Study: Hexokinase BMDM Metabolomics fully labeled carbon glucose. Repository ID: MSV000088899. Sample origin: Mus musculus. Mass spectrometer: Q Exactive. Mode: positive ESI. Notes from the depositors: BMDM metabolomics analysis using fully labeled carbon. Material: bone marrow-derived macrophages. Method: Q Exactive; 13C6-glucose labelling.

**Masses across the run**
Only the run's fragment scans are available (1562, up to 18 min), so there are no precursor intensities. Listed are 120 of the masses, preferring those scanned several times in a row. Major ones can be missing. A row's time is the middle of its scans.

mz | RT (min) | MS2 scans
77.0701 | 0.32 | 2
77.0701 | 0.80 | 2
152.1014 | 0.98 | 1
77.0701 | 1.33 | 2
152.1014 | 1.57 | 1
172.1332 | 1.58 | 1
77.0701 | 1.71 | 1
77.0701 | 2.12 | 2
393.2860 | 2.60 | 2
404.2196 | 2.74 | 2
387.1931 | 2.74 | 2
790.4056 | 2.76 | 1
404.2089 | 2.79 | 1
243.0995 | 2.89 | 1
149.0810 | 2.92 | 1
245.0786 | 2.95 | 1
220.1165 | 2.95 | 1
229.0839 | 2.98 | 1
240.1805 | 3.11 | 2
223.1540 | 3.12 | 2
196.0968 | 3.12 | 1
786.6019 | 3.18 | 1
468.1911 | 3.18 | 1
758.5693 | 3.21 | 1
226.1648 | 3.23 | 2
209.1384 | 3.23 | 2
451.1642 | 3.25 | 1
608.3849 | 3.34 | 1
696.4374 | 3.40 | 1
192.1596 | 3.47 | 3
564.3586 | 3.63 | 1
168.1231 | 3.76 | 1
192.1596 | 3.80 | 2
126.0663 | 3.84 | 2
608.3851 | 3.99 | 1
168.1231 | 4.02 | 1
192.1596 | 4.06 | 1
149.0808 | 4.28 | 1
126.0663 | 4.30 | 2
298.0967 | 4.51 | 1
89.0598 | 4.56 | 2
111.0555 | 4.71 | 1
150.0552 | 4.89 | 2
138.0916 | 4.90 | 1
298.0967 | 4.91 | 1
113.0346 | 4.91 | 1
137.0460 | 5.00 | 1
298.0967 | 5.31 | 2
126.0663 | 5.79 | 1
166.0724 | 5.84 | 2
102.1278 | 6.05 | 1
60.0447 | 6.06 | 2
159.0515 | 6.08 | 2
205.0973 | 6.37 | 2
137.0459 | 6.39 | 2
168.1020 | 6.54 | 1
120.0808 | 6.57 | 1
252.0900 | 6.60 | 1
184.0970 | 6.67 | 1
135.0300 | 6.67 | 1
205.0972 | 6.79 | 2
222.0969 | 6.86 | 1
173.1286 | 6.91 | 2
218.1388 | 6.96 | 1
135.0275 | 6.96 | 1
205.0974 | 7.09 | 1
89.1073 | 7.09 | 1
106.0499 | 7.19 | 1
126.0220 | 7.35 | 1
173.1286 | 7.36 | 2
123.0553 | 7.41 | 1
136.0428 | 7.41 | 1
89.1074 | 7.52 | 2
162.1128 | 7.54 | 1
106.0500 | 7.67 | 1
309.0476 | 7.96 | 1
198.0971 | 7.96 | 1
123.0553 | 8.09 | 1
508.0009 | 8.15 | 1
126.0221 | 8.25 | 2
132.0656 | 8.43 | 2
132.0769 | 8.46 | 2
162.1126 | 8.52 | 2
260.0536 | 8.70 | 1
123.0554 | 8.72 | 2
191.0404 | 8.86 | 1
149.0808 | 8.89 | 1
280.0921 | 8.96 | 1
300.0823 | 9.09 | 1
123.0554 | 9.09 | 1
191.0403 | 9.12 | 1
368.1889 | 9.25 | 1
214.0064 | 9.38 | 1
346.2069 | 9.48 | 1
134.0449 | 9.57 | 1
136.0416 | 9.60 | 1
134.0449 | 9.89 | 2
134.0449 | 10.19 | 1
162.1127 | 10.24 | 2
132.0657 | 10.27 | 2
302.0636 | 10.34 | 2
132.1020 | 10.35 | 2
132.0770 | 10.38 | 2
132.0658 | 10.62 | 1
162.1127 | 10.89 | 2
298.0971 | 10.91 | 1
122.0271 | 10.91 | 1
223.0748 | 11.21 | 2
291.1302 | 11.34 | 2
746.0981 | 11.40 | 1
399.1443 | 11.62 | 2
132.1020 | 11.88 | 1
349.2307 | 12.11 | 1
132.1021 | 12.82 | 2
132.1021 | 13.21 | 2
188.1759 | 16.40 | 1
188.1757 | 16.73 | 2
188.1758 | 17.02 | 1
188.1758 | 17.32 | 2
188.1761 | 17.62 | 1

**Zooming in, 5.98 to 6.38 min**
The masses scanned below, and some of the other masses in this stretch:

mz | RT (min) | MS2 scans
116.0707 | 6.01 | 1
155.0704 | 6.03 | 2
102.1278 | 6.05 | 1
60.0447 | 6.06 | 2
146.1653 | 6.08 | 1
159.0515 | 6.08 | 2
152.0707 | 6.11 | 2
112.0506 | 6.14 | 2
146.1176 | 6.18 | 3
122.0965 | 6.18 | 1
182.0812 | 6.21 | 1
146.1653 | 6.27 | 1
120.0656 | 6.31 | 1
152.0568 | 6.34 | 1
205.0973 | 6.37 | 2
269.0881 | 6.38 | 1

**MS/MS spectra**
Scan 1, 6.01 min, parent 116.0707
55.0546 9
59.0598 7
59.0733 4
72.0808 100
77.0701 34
Composition C5H10NO2+; not identified further.
Peak assignments: 72.0808 C4H10N+ | 55.0546 C4H7+

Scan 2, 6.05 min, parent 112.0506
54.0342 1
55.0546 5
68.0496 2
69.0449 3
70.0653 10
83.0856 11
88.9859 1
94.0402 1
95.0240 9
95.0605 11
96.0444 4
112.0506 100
Ion C4H6N3O+, likely [M+H]+ of C4H5N3O; structure open.

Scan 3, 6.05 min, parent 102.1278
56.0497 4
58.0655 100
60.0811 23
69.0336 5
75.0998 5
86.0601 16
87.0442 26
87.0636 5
Composition C6H16N+; not identified further.
Peak assignments: 60.0811 C3H10N+ | 58.0655 C3H8N+

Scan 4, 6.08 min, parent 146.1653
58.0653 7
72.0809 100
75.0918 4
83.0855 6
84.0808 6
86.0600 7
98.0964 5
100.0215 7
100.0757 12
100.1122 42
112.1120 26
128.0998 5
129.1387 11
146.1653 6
Tentatively spermidine, NCCCCNCCCN (C7H19N3, [M+H]+). Likely class: Organonitrogen compounds.
Possible structures for C7H19N3 [M+H]+ (probability): spermidine, NCCCCNCCCN (59%) | not listed (41%)
Peak assignments: 146.1653 precursor | 129.1387 C7H17N2+ | 100.1122 C6H14N+ | 75.0918 C3H11N2+ | 72.0809 C4H10N+ | 58.0653 C3H8N+

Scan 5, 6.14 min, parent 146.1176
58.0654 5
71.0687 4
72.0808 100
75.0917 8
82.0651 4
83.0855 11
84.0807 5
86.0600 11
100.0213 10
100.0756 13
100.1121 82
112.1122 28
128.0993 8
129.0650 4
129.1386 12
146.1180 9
Composition C7H16NO2+; not identified further. This scan alone may not settle the call.
Peak assignments: 146.1180 precursor | 100.1121 C6H14N+ | 100.0756 C5H10NO+ | 86.0600 C4H8NO+ | 84.0807 C5H10N+ | 83.0855 C6H11+ | 82.0651 C5H8N+ | 72.0808 C4H10N+ | 58.0654 C3H8N+

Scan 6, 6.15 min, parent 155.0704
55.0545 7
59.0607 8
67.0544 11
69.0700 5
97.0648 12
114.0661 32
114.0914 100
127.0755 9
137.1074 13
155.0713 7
Ion formula probably C8H11O3+. This spectrum alone may not be enough to confirm it.

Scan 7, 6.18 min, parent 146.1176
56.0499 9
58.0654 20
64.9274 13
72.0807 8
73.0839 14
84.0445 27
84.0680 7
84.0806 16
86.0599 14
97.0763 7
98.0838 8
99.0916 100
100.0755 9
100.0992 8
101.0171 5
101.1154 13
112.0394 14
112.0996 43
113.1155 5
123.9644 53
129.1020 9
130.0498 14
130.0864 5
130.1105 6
Composition C7H16NO2+; not identified further. Some main peaks are unassigned, so the spectrum may be mixed.

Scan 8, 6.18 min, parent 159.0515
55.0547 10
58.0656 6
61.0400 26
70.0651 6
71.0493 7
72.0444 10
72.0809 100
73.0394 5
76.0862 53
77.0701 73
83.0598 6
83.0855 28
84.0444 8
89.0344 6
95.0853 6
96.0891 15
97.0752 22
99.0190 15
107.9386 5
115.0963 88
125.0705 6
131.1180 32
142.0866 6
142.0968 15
Ion formula probably C4H7N4O3+. This scan alone may not settle the call. Some main peaks are unassigned, so the spectrum may be mixed.

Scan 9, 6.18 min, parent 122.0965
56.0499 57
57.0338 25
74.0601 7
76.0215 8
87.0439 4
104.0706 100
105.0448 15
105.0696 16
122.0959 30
Composition C8H12N+; not identified further.

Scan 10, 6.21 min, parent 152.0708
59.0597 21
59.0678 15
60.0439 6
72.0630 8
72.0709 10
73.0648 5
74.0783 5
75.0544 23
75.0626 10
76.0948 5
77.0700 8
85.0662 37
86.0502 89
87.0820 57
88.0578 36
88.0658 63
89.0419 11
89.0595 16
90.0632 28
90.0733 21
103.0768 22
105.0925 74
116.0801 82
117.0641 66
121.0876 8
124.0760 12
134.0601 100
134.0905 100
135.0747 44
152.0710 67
Ion formula probably C8H10NO2+. Some main peaks are unassigned, so the spectrum may be mixed.

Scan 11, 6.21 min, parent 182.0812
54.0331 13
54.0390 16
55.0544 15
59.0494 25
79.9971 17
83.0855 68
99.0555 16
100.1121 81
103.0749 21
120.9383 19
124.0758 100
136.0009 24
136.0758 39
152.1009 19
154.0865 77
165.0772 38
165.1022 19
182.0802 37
Ion C9H12NO3+, likely [M+H]+ of C9H11NO3; structure open.
Possible structures for C9H11NO3 [M+H]+ (probability): 5-morpholin-4-ylfuran-2-carbaldehyde, O=Cc1ccc(N2CCOCC2)o1 (13%) | not listed (87%)
Peak assignments: 182.0802 precursor | 154.0865 C8H12NO2+ | 136.0758 C8H10NO+ | 124.0758 C7H10NO+ | 83.0855 C6H11+ | 59.0494 C3H7O+ | 55.0544 C4H7+ | 54.0331 C3H4N+

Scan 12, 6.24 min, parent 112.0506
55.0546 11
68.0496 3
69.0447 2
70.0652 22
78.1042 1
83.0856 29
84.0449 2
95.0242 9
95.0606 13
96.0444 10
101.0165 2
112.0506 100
Ion C4H6N3O+, likely [M+H]+ of C4H5N3O; structure open.

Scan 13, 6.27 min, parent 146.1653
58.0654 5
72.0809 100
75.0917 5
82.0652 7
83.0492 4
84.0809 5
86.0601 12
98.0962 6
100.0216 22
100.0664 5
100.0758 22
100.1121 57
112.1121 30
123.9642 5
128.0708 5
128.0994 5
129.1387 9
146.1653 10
Tentatively spermidine, NCCCCNCCCN (C7H19N3, [M+H]+). Likely class: Organonitrogen compounds.
Possible structures for C7H19N3 [M+H]+ (probability): spermidine, NCCCCNCCCN (58%) | not listed (42%)
Peak assignments: 146.1653 precursor | 129.1387 C7H17N2+ | 100.1121 C6H14N+ | 75.0917 C3H11N2+ | 72.0809 C4H10N+ | 58.0654 C3H8N+

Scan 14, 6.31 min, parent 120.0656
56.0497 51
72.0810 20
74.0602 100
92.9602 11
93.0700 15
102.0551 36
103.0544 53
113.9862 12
Tentatively threonine, CC(O)C(N)C(=O)O (C4H9NO3, [M+H]+). Likely class: Carboxylic acids and derivatives.
Possible structures for C4H9NO3 [M+H]+ (probability): threonine, CC(O)C(N)C(=O)O (54%) | Homoserine, NC(CCO)C(=O)O (6%) | not listed (40%)
Peak assignments: 102.0551 C4H8NO2+ | 74.0602 C3H8NO+ | 56.0497 C3H6N+

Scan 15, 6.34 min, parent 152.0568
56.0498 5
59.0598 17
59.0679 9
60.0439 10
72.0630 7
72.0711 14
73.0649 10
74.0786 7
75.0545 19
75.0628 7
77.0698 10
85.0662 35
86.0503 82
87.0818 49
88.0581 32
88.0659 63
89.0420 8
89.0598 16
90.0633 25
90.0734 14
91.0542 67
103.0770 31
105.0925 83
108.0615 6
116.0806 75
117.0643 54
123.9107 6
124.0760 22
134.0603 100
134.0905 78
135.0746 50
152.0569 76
Ion formula probably C5H6N5O+. This spectrum alone may not be enough to confirm it. Some main peaks are unassigned, so the spectrum may be mixed.

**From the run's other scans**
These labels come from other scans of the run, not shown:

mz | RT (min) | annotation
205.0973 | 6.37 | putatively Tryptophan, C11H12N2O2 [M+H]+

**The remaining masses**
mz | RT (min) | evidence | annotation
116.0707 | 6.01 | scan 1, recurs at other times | C5H10NO2+ (perhaps background, or a peak's tail)
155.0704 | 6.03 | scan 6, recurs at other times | tentatively C8H11O3+ (perhaps background, or a peak's tail)
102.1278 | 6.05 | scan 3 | C6H16N+
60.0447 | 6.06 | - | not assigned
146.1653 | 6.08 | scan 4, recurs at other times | tentatively spermidine, C7H19N3 [M+H]+ (perhaps background, or a peak's tail)
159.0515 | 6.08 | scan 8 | tentatively C4H7N4O3+ (the spectrum may be mixed)
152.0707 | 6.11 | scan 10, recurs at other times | tentatively C8H10NO2+ (the spectrum may be mixed) (perhaps background, or a peak's tail)
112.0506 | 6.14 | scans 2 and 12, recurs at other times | probably C4H5N3O [M+H]+ (perhaps background, or a peak's tail)
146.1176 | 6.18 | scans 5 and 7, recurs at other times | probably C7H16NO2+ (perhaps background, or a peak's tail)
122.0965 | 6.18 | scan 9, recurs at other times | probably C8H12N+ (perhaps background, or a peak's tail)
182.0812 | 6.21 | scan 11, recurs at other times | probably C9H11NO3 [M+H]+ (perhaps background, or a peak's tail)
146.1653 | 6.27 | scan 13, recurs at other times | tentatively spermidine, C7H19N3 [M+H]+ (perhaps background, or a peak's tail)
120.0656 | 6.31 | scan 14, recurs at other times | tentatively threonine, C4H9NO3 [M+H]+ (perhaps background, or a peak's tail)
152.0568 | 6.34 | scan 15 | tentatively C5H6N5O+ (the spectrum may be mixed)
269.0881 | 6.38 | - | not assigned